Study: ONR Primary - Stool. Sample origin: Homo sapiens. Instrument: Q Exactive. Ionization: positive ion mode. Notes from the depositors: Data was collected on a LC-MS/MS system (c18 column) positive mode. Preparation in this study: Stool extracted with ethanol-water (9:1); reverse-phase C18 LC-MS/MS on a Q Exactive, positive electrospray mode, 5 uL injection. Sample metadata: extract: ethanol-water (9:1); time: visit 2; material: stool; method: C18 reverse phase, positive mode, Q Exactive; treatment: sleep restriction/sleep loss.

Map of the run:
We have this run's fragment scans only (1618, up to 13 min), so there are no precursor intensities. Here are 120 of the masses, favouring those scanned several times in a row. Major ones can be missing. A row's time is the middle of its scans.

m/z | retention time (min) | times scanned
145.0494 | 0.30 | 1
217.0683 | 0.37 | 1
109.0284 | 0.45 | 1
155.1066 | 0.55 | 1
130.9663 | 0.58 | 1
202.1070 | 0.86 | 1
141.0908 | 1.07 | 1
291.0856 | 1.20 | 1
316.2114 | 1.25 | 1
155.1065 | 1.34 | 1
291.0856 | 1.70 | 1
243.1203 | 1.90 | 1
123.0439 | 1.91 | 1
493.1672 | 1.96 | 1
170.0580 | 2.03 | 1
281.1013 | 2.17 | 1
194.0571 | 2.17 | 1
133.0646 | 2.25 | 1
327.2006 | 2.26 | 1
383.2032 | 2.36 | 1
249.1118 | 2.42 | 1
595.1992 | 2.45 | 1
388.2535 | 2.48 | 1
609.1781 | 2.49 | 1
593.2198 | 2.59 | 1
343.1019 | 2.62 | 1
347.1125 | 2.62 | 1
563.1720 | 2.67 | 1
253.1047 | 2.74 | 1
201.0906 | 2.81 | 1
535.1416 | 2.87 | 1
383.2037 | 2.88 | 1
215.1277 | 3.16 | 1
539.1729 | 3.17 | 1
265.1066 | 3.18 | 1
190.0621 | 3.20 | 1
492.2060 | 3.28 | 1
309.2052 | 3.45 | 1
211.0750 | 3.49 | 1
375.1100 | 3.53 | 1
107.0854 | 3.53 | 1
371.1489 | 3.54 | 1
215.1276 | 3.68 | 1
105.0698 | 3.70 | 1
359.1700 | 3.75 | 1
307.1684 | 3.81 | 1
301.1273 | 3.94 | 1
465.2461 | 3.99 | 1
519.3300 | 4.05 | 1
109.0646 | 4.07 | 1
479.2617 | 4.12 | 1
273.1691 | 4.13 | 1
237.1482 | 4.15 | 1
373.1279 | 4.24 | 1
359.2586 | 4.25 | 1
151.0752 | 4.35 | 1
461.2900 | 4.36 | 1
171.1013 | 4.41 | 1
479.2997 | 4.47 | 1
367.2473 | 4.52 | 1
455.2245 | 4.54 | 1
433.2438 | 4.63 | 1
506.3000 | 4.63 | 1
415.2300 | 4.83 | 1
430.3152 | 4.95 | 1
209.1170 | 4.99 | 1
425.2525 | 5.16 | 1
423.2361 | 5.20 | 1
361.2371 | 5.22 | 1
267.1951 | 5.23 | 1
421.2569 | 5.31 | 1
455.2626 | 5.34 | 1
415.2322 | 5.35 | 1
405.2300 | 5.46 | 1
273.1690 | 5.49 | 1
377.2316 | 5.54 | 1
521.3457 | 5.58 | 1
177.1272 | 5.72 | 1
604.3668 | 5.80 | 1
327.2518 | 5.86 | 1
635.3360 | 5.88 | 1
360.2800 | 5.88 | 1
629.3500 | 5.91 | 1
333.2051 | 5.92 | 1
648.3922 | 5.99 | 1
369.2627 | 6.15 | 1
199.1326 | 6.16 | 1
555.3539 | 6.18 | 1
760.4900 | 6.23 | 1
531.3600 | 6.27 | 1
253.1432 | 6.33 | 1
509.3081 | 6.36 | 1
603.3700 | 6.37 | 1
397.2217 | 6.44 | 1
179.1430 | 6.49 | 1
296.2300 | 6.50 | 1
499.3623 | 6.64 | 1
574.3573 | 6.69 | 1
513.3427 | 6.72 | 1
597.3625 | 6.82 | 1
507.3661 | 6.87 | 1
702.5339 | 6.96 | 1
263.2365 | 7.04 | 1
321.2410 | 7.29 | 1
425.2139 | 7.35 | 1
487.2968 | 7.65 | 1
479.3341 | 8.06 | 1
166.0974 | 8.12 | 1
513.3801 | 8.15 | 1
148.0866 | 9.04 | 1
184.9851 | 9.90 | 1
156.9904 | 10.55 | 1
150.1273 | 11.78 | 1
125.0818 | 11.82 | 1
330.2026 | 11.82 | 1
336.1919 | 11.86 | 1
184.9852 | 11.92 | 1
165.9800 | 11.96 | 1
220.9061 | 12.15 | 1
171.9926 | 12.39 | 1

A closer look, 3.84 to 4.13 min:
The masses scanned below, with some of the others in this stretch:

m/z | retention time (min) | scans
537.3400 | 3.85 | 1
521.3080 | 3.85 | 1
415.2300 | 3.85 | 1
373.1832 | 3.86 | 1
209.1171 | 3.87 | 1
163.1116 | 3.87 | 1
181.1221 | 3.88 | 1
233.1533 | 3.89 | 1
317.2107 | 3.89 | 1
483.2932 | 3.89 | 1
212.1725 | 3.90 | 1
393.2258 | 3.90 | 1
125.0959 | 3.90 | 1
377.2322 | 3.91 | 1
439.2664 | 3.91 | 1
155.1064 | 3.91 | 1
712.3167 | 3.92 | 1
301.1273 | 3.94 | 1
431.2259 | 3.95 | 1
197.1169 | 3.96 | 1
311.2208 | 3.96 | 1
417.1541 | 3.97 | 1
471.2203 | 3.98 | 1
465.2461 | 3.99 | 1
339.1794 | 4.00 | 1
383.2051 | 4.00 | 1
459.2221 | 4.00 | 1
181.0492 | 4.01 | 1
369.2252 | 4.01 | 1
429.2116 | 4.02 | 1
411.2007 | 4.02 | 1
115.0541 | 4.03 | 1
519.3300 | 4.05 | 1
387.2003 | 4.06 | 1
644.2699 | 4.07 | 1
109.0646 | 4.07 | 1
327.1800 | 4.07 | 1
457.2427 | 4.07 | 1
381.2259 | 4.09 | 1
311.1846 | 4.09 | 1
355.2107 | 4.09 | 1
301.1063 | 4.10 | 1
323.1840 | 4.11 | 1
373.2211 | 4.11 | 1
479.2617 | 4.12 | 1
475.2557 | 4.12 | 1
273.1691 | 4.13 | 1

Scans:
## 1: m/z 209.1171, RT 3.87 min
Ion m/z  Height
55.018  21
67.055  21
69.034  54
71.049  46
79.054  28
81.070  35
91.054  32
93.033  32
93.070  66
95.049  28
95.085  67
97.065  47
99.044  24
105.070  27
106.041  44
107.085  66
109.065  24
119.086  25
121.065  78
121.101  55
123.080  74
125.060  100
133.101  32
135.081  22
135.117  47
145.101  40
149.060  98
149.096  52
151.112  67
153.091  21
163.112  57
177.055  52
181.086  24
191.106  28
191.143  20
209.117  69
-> The ion is C12H17O3+. Confidence 0.99.
Peak assignments: m/z 55.018 C3H3O+ loss of C9H14O2; m/z 67.055 C5H7+ loss of C7H10O3; m/z 69.034 C4H5O+ loss of C8H12O2; m/z 71.049 C4H7O+ loss of C8H10O2; m/z 79.054 C6H7+ loss of C6H10O3; m/z 81.070 C6H9+ loss of C6H8O3; m/z 91.054 C7H7+ loss of C5H10O3; m/z 93.033 C6H5O+ loss of C6H12O2; m/z 93.070 C7H9+ loss of C5H8O3; m/z 95.049 C6H7O+ loss of C6H10O2; m/z 95.085 C7H11+ loss of C5H6O3; m/z 97.065 C6H9O+ loss of C6H8O2; m/z 99.044 C5H7O2+ loss of C7H10O; m/z 105.070 C8H9+ loss of C4H8O3; m/z 106.041 C7H6O+•; m/z 107.085 C8H11+ loss of C4H6O3; m/z 109.065 C7H9O+ loss of C5H8O2; m/z 119.086 C9H11+ loss of C3H6O3; m/z 121.065 C8H9O+ loss of C4H8O2; m/z 125.060 C7H9O2+ loss of C5H8O; m/z 135.117 C10H15+ loss of C2H2O3; m/z 145.101 C11H13+ loss of CH2O2 + H2O; m/z 149.060 C9H9O2+ loss of C3H8O; m/z 149.096 C10H13O+ loss of C2H4O2; m/z 151.112 C10H15O+ loss of C2H2O2; m/z 153.091 C9H13O2+ loss of C3H4O; m/z 163.112 C11H15O+ loss of CH2O2; m/z 181.086 C10H13O3+ loss of C2H4; m/z 191.106 C12H15O2+ loss of H2O; m/z 209.117 C12H17O3+ (precursor)

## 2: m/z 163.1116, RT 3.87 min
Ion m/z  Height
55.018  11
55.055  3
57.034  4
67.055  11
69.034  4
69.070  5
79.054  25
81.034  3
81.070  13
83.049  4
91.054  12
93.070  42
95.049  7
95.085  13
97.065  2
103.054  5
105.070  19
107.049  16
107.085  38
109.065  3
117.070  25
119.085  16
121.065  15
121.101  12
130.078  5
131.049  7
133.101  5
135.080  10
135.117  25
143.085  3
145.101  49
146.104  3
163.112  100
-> Level 3: related to the [M+H-2H2O]+ ion of Dihydrojasmonic Acid, CCCCCC1C(=O)CCC1CC(=O)O, with -CH2 (-14.0157 Da). (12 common, 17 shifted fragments) Ion formula C11H15O+. The scaffold is a hypothesis.
Peak assignments: m/z 55.018 C3H3O+ loss of C8H12; m/z 55.055 C4H7+ loss of C7H8O; m/z 57.034 C3H5O+ loss of C8H10; m/z 67.055 C5H7+ loss of C6H8O; m/z 69.034 C4H5O+ loss of C7H10; m/z 69.070 C5H9+ loss of C6H6O; m/z 79.054 C6H7+ loss of C5H8O; m/z 81.034 C5H5O+ loss of C6H10; m/z 81.070 C6H9+ loss of C5H6O; m/z 83.049 C5H7O+ loss of C6H8; m/z 91.054 C7H7+ loss of C4H8O; m/z 93.070 C7H9+ loss of C4H6O; m/z 95.049 C6H7O+ loss of C5H8; m/z 95.085 C7H11+ loss of C4H4O; m/z 97.065 C6H9O+ loss of C5H6; m/z 103.054 C8H7+ loss of C3H8O; m/z 105.070 C8H9+ loss of C3H6O; m/z 107.049 C7H7O+ loss of C4H8; m/z 107.085 C8H11+ loss of C3H4O; m/z 109.065 C7H9O+ loss of C4H6; m/z 117.070 C9H9+ loss of C2H6O; m/z 119.085 C9H11+ loss of C2H4O; m/z 121.065 C8H9O+ loss of C3H6; m/z 130.078 C10H10+•; m/z 135.117 C10H15+ loss of CO; m/z 145.101 C11H13+ loss of H2O; m/z 163.112 C11H15O+ (precursor)

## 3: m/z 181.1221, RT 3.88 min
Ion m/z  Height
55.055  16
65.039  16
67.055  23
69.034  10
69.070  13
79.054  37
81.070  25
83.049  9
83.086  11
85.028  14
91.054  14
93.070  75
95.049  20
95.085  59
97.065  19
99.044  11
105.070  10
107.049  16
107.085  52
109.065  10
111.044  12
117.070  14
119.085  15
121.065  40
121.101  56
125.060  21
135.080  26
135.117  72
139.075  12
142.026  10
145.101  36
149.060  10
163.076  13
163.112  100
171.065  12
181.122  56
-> Ion C11H17O2+, likely [M+H]+ of C11H16O2; structure open. Confidence 0.91.
Peak assignments: m/z 55.055 C4H7+ loss of C7H10O2; m/z 65.039 C5H5+ loss of C6H12O2; m/z 67.055 C5H7+ loss of C6H10O2; m/z 69.034 C4H5O+ loss of C7H12O; m/z 69.070 C5H9+ loss of C6H8O2; m/z 79.054 C6H7+ loss of C5H10O2; m/z 81.070 C6H9+ loss of C5H8O2; m/z 83.049 C5H7O+ loss of C6H10O; m/z 83.086 C6H11+ loss of C5H6O2; m/z 85.028 C4H5O2+ loss of C7H12; m/z 91.054 C7H7+ loss of C4H10O2; m/z 93.070 C7H9+ loss of C4H8O2; m/z 95.049 C6H7O+ loss of C5H10O; m/z 95.085 C7H11+ loss of C4H6O2; m/z 97.065 C6H9O+ loss of C5H8O; m/z 99.044 C5H7O2+ loss of C6H10; m/z 105.070 C8H9+ loss of C3H8O2; m/z 107.049 C7H7O+ loss of C4H10O; m/z 107.085 C8H11+ loss of C3H6O2; m/z 109.065 C7H9O+ loss of C4H8O; m/z 111.044 C6H7O2+ loss of C5H10; m/z 117.070 C9H9+; m/z 119.085 C9H11+ loss of C2H6O2; m/z 121.065 C8H9O+ loss of C3H8O; m/z 125.060 C7H9O2+ loss of C4H8; m/z 135.117 C10H15+ loss of CH2O2; m/z 139.075 C8H11O2+ loss of C3H6; m/z 145.101 C11H13+ loss of 2 H2O; m/z 163.112 C11H15O+ loss of H2O; m/z 181.122 C11H17O2+ (precursor)

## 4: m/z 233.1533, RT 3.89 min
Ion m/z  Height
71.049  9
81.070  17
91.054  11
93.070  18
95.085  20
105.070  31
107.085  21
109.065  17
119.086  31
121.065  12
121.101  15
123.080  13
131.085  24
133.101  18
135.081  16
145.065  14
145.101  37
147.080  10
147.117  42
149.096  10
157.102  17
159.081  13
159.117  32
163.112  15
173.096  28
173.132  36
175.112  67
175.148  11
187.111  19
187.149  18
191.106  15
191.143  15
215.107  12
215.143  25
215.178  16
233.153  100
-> The ion is C15H21O2+. Confidence 1.00.
Peak assignments: m/z 71.049 C4H7O+ loss of C11H14O; m/z 81.070 C6H9+ loss of C9H12O2; m/z 91.054 C7H7+ loss of C8H14O2; m/z 93.070 C7H9+ loss of C8H12O2; m/z 95.085 C7H11+ loss of C8H10O2; m/z 105.070 C8H9+ loss of C7H12O2; m/z 107.085 C8H11+ loss of C7H10O2; m/z 109.065 C7H9O+ loss of C8H12O; m/z 119.086 C9H11+ loss of C6H10O2; m/z 121.065 C8H9O+ loss of C7H12O; m/z 131.085 C10H11+ loss of C5H10O2; m/z 145.065 C10H9O+ loss of C5H12O; m/z 145.101 C11H13+ loss of C4H8O2; m/z 147.080 C10H11O+ loss of C5H10O; m/z 147.117 C11H15+ loss of C4H6O2; m/z 149.096 C10H13O+ loss of C5H8O; m/z 157.102 C12H13+ loss of C3H8O2; m/z 159.081 C11H11O+ loss of C4H10O; m/z 159.117 C12H15+ loss of C3H6O2; m/z 163.112 C11H15O+ loss of C4H6O; m/z 173.096 C12H13O+ loss of C3H8O; m/z 173.132 C13H17+ loss of C2H4O2; m/z 175.112 C12H15O+ loss of C3H6O; m/z 175.148 C13H19+ loss of C2H2O2; m/z 187.111 C13H15O+ loss of C2H6O; m/z 187.149 C14H19+ loss of CH2O2; m/z 191.106 C12H15O2+ loss of C3H6; m/z 191.143 C13H19O+ loss of C2H2O; m/z 215.143 C15H19O+ loss of H2O; m/z 233.153 C15H21O2+ (precursor)

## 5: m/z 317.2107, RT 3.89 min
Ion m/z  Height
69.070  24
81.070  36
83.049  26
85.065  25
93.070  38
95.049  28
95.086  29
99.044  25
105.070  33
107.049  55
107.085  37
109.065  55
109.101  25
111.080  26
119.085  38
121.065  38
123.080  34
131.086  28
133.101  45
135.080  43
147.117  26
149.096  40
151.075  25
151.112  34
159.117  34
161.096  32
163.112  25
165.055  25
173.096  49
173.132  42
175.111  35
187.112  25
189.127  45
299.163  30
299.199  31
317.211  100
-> Ion C20H29O3+, likely [M+H]+ of C20H28O3; structure open. Confidence 0.97.
Chance of each structure for C20H28O3 [M+H]+: 5,6-epoxyretinoate, CC(C=CC12OC1(C)CCCC2(C)C)=CC=CC(C)=CC(=O)O (0.16); other (0.84)
Peak assignments: m/z 69.070 C5H9+; m/z 81.070 C6H9+; m/z 83.049 C5H7O+; m/z 85.065 C5H9O+; m/z 93.070 C7H9+; m/z 95.049 C6H7O+; m/z 95.086 C7H11+; m/z 99.044 C5H7O2+; m/z 105.070 C8H9+; m/z 107.049 C7H7O+; m/z 107.085 C8H11+; m/z 109.065 C7H9O+; m/z 109.101 C8H13+; m/z 111.080 C7H11O+; m/z 119.085 C9H11+ loss of C11H18O3; m/z 121.065 C8H9O+ loss of C12H20O2; m/z 131.086 C10H11+ loss of C10H18O3; m/z 147.117 C11H15+ loss of C9H14O3; m/z 149.096 C10H13O+ loss of C10H16O2; m/z 151.075 C9H11O2+ loss of C11H18O; m/z 151.112 C10H15O+ loss of C10H14O2; m/z 159.117 C12H15+ loss of C8H14O3; m/z 161.096 C11H13O+ loss of C9H16O2; m/z 163.112 C11H15O+ loss of C9H14O2; m/z 165.055 C9H9O3+ loss of C11H20; m/z 173.096 C12H13O+ loss of C8H16O2; m/z 173.132 C13H17+ loss of C7H12O3; m/z 175.111 C12H15O+ loss of C8H14O2; m/z 187.112 C13H15O+ loss of C7H14O2; m/z 189.127 C13H17O+ loss of C7H12O2; m/z 299.199 C20H27O2+ loss of H2O; m/z 317.211 C20H29O3+ (precursor)

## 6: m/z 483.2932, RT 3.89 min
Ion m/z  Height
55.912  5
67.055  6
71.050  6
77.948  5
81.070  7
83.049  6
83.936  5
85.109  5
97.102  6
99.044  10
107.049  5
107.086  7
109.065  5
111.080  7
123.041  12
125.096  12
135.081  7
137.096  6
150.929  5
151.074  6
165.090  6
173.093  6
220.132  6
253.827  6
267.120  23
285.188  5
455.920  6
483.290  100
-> By mass alone: 137.096 C9H13O+, 111.080 C7H11O+, 109.065 C7H9O+, 107.049 C7H7O+, 99.044 C5H7O2+, 97.102 C7H13+, 83.049 C5H7O+, 81.070 C6H9+, 71.050 C4H7O+, 67.055 C5H7+. No formula scored well. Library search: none.

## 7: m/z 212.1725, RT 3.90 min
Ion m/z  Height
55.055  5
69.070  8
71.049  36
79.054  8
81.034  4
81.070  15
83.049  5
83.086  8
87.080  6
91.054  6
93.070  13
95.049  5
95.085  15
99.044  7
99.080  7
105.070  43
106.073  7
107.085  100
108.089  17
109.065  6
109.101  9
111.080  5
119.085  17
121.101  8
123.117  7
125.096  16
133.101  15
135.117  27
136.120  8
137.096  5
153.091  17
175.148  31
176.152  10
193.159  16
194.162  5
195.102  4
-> Ion C13H23O2+, likely [M+H]+ of C13H22O2; structure open. What was isolated is the M+1 isotope of that ion. Confidence 0.84.

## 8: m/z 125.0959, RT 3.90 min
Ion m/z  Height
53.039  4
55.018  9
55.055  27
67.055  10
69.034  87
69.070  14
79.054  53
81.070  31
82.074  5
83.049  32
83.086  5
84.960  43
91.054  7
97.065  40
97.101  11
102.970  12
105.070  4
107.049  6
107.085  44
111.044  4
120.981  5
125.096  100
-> The ion is C8H13O+. Confidence 1.00.
Peak assignments: m/z 53.039 C4H5+ loss of C4H8O; m/z 55.018 C3H3O+ loss of C5H10; m/z 55.055 C4H7+ loss of C4H6O; m/z 67.055 C5H7+ loss of C3H6O; m/z 69.034 C4H5O+ loss of C4H8; m/z 69.070 C5H9+ loss of C3H4O; m/z 79.054 C6H7+ loss of C2H6O; m/z 81.070 C6H9+ loss of C2H4O; m/z 83.049 C5H7O+ loss of C3H6; m/z 83.086 C6H11+ loss of C2H2O; m/z 91.054 C7H7+; m/z 97.065 C6H9O+ loss of C2H4; m/z 97.101 C7H13+ loss of CO; m/z 107.085 C8H11+ loss of H2O

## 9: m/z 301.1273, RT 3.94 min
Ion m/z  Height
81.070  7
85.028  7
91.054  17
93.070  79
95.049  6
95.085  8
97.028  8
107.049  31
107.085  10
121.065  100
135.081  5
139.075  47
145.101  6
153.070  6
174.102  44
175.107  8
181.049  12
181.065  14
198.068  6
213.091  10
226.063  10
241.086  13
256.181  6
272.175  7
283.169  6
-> The ion is C14H21O7+. Confidence 1.00.
Peak assignments: m/z 81.070 C6H9+; m/z 85.028 C4H5O2+; m/z 91.054 C7H7+; m/z 93.070 C7H9+; m/z 95.049 C6H7O+; m/z 95.085 C7H11+; m/z 97.028 C5H5O2+; m/z 107.049 C7H7O+ loss of C7H14O6; m/z 107.085 C8H11+ loss of C6H10O7; m/z 121.065 C8H9O+ loss of C6H12O6; m/z 139.075 C8H11O2+ loss of C6H10O5; m/z 145.101 C11H13+ loss of C3H8O7; m/z 153.070 C12H9+; m/z 181.049 C9H9O4+ loss of C5H12O3; m/z 181.065 C13H9O+

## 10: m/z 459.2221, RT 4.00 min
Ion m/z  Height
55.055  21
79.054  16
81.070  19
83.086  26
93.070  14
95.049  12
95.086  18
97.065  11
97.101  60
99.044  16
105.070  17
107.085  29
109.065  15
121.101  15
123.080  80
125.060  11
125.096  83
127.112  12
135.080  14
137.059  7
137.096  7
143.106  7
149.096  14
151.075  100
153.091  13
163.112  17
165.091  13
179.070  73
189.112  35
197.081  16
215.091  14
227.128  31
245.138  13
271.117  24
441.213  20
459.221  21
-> Ion C22H35O10+, likely [M+H]+ of C22H34O10; structure open. Confidence 0.84.
Peak assignments: m/z 55.055 C4H7+; m/z 79.054 C6H7+; m/z 81.070 C6H9+; m/z 83.086 C6H11+; m/z 93.070 C7H9+; m/z 95.049 C6H7O+; m/z 95.086 C7H11+; m/z 97.065 C6H9O+; m/z 97.101 C7H13+; m/z 99.044 C5H7O2+; m/z 105.070 C8H9+; m/z 107.085 C8H11+; m/z 109.065 C7H9O+; m/z 125.060 C7H9O2+; m/z 127.112 C8H15O+; m/z 137.059 C8H9O2+; m/z 137.096 C9H13O+; m/z 143.106 C8H15O2+; m/z 149.096 C10H13O+; m/z 151.075 C9H11O2+; m/z 153.091 C9H13O2+; m/z 163.112 C11H15O+; m/z 165.091 C10H13O2+; m/z 179.070 C10H11O3+; m/z 189.112 C9H17O4+; m/z 197.081 C10H13O4+; m/z 215.091 C10H15O5+; m/z 227.128 C12H19O4+; m/z 245.138 C12H21O5+; m/z 271.117 C13H19O6+ loss of C9H16O4; m/z 441.213 C22H33O9+ loss of H2O; m/z 459.221 C22H35O10+ (precursor)

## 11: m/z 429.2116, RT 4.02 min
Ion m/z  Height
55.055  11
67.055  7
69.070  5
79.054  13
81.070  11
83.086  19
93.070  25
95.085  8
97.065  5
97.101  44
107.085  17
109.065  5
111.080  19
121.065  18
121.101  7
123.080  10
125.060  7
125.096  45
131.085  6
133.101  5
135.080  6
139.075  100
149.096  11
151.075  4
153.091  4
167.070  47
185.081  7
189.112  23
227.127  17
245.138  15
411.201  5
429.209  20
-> The ion is C21H33O9+. Confidence 0.95.
Peak assignments: m/z 55.055 C4H7+; m/z 67.055 C5H7+; m/z 69.070 C5H9+; m/z 79.054 C6H7+; m/z 81.070 C6H9+; m/z 83.086 C6H11+; m/z 93.070 C7H9+; m/z 95.085 C7H11+; m/z 97.065 C6H9O+; m/z 97.101 C7H13+; m/z 107.085 C8H11+; m/z 109.065 C7H9O+; m/z 111.080 C7H11O+; m/z 121.065 C8H9O+; m/z 125.060 C7H9O2+; m/z 131.085 C10H11+; m/z 139.075 C8H11O2+; m/z 149.096 C10H13O+; m/z 151.075 C9H11O2+; m/z 153.091 C9H13O2+; m/z 167.070 C9H11O3+; m/z 185.081 C9H13O4+; m/z 189.112 C9H17O4+; m/z 227.127 C12H19O4+; m/z 245.138 C12H21O5+ loss of C9H12O4; m/z 411.201 C21H31O8+ loss of H2O; m/z 429.209 C21H33O9+ (precursor)

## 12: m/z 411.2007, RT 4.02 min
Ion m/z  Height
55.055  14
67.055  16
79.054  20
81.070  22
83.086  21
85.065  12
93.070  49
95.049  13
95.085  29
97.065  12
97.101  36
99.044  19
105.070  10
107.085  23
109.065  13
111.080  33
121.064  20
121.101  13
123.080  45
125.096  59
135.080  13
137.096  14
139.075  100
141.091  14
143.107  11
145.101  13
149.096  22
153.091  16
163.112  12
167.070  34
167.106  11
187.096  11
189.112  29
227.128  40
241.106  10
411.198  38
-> Best ion formula, uncertain: C21H31O8+. Confidence 0.81.
Peak assignments: m/z 55.055 C4H7+; m/z 67.055 C5H7+; m/z 79.054 C6H7+; m/z 81.070 C6H9+; m/z 83.086 C6H11+; m/z 85.065 C5H9O+; m/z 93.070 C7H9+; m/z 95.049 C6H7O+; m/z 95.085 C7H11+; m/z 97.065 C6H9O+; m/z 97.101 C7H13+; m/z 99.044 C5H7O2+; m/z 105.070 C8H9+; m/z 107.085 C8H11+; m/z 109.065 C7H9O+; m/z 111.080 C7H11O+; m/z 121.064 C8H9O+; m/z 137.096 C9H13O+; m/z 139.075 C8H11O2+; m/z 141.091 C8H13O2+; m/z 143.107 C8H15O2+; m/z 145.101 C11H13+; m/z 149.096 C10H13O+; m/z 153.091 C9H13O2+; m/z 163.112 C11H15O+; m/z 167.070 C9H11O3+; m/z 167.106 C10H15O2+; m/z 187.096 C9H15O4+; m/z 189.112 C9H17O4+; m/z 227.128 C12H19O4+ loss of C9H12O4; m/z 241.106 C12H17O5+ loss of C9H14O3; m/z 411.198 C21H31O8+ (precursor)

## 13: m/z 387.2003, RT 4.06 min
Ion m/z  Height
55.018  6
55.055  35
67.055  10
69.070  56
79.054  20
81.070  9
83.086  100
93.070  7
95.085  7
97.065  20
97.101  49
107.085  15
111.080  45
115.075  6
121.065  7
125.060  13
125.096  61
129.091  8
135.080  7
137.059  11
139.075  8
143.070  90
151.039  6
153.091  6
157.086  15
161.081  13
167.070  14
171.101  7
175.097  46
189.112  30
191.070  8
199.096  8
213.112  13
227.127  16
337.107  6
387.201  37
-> The ion is C19H31O8+. Confidence 0.96.
Peak assignments: m/z 55.018 C3H3O+; m/z 55.055 C4H7+; m/z 67.055 C5H7+; m/z 69.070 C5H9+; m/z 79.054 C6H7+; m/z 81.070 C6H9+; m/z 83.086 C6H11+; m/z 93.070 C7H9+; m/z 95.085 C7H11+; m/z 97.065 C6H9O+; m/z 97.101 C7H13+; m/z 107.085 C8H11+; m/z 111.080 C7H11O+; m/z 115.075 C6H11O2+; m/z 121.065 C8H9O+; m/z 125.060 C7H9O2+; m/z 129.091 C7H13O2+; m/z 137.059 C8H9O2+; m/z 139.075 C8H11O2+; m/z 143.070 C7H11O3+; m/z 151.039 C8H7O3+; m/z 153.091 C9H13O2+; m/z 157.086 C8H13O3+; m/z 161.081 C7H13O4+; m/z 167.070 C9H11O3+; m/z 171.101 C9H15O3+; m/z 175.097 C8H15O4+; m/z 189.112 C9H17O4+ loss of C10H14O4; m/z 191.070 C11H11O3+; m/z 199.096 C10H15O4+ loss of C9H16O4; m/z 213.112 C11H17O4+ loss of C8H14O4; m/z 227.127 C12H19O4+ loss of C7H12O4; m/z 387.201 C19H31O8+ (precursor)

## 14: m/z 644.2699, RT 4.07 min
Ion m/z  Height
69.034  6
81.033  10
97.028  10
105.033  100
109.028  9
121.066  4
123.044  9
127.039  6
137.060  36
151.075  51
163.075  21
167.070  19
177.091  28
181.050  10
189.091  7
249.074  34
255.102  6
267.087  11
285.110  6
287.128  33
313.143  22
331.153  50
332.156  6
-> The ion is C33H42NO12+. Confidence 0.99.
Peak assignments: m/z 69.034 C4H5O+; m/z 81.033 C5H5O+; m/z 97.028 C5H5O2+; m/z 105.033 C7H5O+; m/z 109.028 C6H5O2+; m/z 123.044 C7H7O2+; m/z 127.039 C6H7O3+; m/z 137.060 C8H9O2+; m/z 151.075 C9H11O2+; m/z 163.075 C10H11O2+; m/z 167.070 C9H11O3+; m/z 177.091 C11H13O2+; m/z 181.050 C9H9O4+; m/z 189.091 C12H13O2+; m/z 255.102 C16H15O3+; m/z 267.087 C13H15O6+; m/z 287.128 C17H19O4+; m/z 313.143 C19H21O4+; m/z 331.153 C19H23O5+

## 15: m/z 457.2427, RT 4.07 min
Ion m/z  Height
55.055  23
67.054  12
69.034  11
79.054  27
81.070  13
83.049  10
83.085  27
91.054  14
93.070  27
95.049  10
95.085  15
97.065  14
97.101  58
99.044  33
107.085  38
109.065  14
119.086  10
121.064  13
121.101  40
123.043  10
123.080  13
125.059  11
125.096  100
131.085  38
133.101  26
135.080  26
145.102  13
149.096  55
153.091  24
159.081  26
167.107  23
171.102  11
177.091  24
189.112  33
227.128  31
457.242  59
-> Best ion formula, uncertain: C23H37O9+. Confidence 0.56.
Peak assignments: m/z 55.055 C4H7+; m/z 67.054 C5H7+; m/z 69.034 C4H5O+; m/z 79.054 C6H7+; m/z 81.070 C6H9+; m/z 83.049 C5H7O+; m/z 83.085 C6H11+; m/z 91.054 C7H7+; m/z 93.070 C7H9+; m/z 95.049 C6H7O+; m/z 95.085 C7H11+; m/z 97.065 C6H9O+; m/z 97.101 C7H13+; m/z 99.044 C5H7O2+; m/z 107.085 C8H11+; m/z 109.065 C7H9O+; m/z 119.086 C9H11+; m/z 121.064 C8H9O+; m/z 123.043 C7H7O2+; m/z 125.059 C7H9O2+; m/z 131.085 C10H11+; m/z 145.102 C11H13+; m/z 149.096 C10H13O+; m/z 153.091 C9H13O2+; m/z 159.081 C11H11O+; m/z 167.107 C10H15O2+; m/z 171.102 C9H15O3+; m/z 177.091 C11H13O2+; m/z 189.112 C9H17O4+; m/z 227.128 C12H19O4+; m/z 457.242 C23H37O9+ (precursor)

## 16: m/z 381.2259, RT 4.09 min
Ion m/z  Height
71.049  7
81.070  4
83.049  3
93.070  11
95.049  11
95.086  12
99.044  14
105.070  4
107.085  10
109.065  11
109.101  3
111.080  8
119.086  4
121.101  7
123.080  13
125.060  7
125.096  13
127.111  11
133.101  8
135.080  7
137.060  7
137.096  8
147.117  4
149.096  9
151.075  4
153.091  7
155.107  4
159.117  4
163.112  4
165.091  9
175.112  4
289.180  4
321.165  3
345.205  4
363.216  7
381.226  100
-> Best ion formula, uncertain: C21H33O6+. Confidence 0.74.
Peak assignments: m/z 71.049 C4H7O+; m/z 81.070 C6H9+; m/z 83.049 C5H7O+; m/z 93.070 C7H9+; m/z 95.049 C6H7O+; m/z 95.086 C7H11+; m/z 99.044 C5H7O2+; m/z 105.070 C8H9+; m/z 107.085 C8H11+; m/z 109.065 C7H9O+; m/z 109.101 C8H13+; m/z 111.080 C7H11O+; m/z 119.086 C9H11+; m/z 125.060 C7H9O2+; m/z 127.111 C8H15O+; m/z 137.060 C8H9O2+; m/z 137.096 C9H13O+; m/z 147.117 C11H15+; m/z 149.096 C10H13O+; m/z 151.075 C9H11O2+; m/z 153.091 C9H13O2+; m/z 155.107 C9H15O2+; m/z 159.117 C12H15+; m/z 163.112 C11H15O+; m/z 165.091 C10H13O2+; m/z 175.112 C12H15O+; m/z 289.180 C18H25O3+ loss of C3H8O3; m/z 345.205 C21H29O4+ loss of 2 H2O; m/z 363.216 C21H31O5+ loss of H2O; m/z 381.226 C21H33O6+ (precursor)

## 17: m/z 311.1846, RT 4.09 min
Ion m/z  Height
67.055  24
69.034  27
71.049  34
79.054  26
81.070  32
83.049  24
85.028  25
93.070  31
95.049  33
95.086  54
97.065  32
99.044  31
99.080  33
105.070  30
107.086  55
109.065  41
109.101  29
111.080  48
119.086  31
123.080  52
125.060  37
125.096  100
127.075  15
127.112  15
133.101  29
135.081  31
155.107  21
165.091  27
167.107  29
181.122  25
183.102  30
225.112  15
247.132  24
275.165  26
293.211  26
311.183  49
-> Best ion formula, uncertain: C17H27O5+. Confidence 0.87.
Chance of each structure for C17H26O5 [M+H]+: Botrydial, CC(=O)OC1CC(C)C(C=O)C2(O)C1C(C)(C)CC2(C)C=O (0.10); Penisporolide B, CCCC(=O)CCC1CCC2(CC3OC(=O)C(C)(C)C3O2)O1 (0.03); other (0.87)
Peak assignments: m/z 67.055 C5H7+; m/z 69.034 C4H5O+; m/z 71.049 C4H7O+; m/z 79.054 C6H7+; m/z 81.070 C6H9+; m/z 83.049 C5H7O+; m/z 85.028 C4H5O2+; m/z 93.070 C7H9+; m/z 95.049 C6H7O+; m/z 95.086 C7H11+; m/z 97.065 C6H9O+; m/z 99.044 C5H7O2+; m/z 99.080 C6H11O+; m/z 105.070 C8H9+; m/z 107.086 C8H11+; m/z 109.065 C7H9O+; m/z 109.101 C8H13+; m/z 111.080 C7H11O+; m/z 119.086 C9H11+ loss of C8H16O5; m/z 125.060 C7H9O2+ loss of C10H18O3; m/z 127.075 C7H11O2+ loss of C10H16O3; m/z 127.112 C8H15O+ loss of C9H12O4; m/z 155.107 C9H15O2+ loss of C8H12O3; m/z 165.091 C10H13O2+ loss of C7H14O3; m/z 167.107 C10H15O2+ loss of C7H12O3; m/z 181.122 C11H17O2+ loss of C6H10O3; m/z 183.102 C10H15O3+ loss of C7H12O2; m/z 225.112 C12H17O4+ loss of C5H10O; m/z 247.132 C15H19O3+; m/z 275.165 C17H23O3+ loss of 2 H2O; m/z 311.183 C17H27O5+ (precursor)

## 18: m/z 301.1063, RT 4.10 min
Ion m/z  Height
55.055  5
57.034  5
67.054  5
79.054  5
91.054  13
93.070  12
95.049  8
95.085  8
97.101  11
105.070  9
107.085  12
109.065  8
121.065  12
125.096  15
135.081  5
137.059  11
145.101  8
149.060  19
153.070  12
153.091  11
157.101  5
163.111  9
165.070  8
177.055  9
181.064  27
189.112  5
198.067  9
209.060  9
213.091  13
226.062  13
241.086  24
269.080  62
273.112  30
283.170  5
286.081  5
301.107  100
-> The ion is C17H17O5+. Confidence 1.00.
Peak assignments: m/z 55.055 C4H7+; m/z 57.034 C3H5O+; m/z 67.054 C5H7+; m/z 79.054 C6H7+; m/z 91.054 C7H7+; m/z 93.070 C7H9+; m/z 95.049 C6H7O+; m/z 95.085 C7H11+; m/z 105.070 C8H9+ loss of C9H8O5; m/z 107.085 C8H11+ loss of C9H6O5; m/z 109.065 C7H9O+ loss of C10H8O4; m/z 121.065 C8H9O+ loss of C9H8O4; m/z 137.059 C8H9O2+ loss of C9H8O3; m/z 145.101 C11H13+ loss of C6H4O5; m/z 149.060 C9H9O2+ loss of C8H8O3; m/z 153.070 C12H9+ loss of C5H8O5; m/z 153.091 C9H13O2+ loss of C8H4O3; m/z 157.101 C12H13+ loss of C5H4O5; m/z 165.070 C13H9+ loss of C4H8O5; m/z 177.055 C10H9O3+ loss of C7H8O2; m/z 181.064 C13H9O+ loss of C4H8O4; m/z 198.067 C13H10O2+•; m/z 209.060 C14H9O2+ loss of C3H8O3; m/z 213.091 C14H13O2+ loss of C3H4O3; m/z 226.062 C14H10O3+•; m/z 241.086 C15H13O3+ loss of C2H4O2; m/z 269.080 C16H13O4+ loss of CH4O; m/z 273.112 C16H17O4+ loss of CO; m/z 301.107 C17H17O5+ (precursor)

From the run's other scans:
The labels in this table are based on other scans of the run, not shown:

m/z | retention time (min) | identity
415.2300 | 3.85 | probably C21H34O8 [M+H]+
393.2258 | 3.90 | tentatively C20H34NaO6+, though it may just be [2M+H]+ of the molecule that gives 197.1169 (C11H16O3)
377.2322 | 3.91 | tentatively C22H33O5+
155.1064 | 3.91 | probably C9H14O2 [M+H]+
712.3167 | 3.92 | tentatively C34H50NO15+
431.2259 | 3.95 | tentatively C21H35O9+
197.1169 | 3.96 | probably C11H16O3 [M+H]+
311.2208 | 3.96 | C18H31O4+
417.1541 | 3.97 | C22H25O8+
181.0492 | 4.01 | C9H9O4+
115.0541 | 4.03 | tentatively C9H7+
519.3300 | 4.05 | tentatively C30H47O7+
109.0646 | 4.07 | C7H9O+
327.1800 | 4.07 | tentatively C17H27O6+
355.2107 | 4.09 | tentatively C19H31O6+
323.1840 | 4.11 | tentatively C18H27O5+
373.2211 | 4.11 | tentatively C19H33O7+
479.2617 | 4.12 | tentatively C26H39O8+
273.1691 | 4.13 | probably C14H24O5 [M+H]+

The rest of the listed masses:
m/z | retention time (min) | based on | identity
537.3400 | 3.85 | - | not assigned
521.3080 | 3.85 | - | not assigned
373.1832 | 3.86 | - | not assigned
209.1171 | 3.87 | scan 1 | C12H17O3+
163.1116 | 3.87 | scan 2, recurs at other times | C11H15O+ (perhaps background, or a peak's tail)
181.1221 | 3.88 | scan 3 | probably C11H16O2 [M+H]+
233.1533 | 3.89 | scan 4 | C15H21O2+
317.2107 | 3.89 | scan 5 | probably C20H28O3 [M+H]+
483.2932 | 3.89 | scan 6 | not assigned
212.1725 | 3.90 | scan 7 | perhaps an isotope peak of C13H23O2+
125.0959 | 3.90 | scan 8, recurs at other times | C8H13O+ (perhaps background, or a peak's tail)
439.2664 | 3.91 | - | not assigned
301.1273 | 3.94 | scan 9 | C14H21O7+
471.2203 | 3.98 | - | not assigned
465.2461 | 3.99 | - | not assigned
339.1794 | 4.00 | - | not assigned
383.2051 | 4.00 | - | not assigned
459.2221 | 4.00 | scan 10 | probably C22H34O10 [M+H]+
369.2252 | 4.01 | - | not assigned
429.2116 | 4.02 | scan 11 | C21H33O9+
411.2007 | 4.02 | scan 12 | tentatively C21H31O8+
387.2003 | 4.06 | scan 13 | C19H31O8+
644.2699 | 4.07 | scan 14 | C33H42NO12+
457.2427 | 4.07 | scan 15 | tentatively C23H37O9+
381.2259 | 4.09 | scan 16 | tentatively C21H33O6+
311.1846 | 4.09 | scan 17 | tentatively C17H27O5+
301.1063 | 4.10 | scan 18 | C17H17O5+
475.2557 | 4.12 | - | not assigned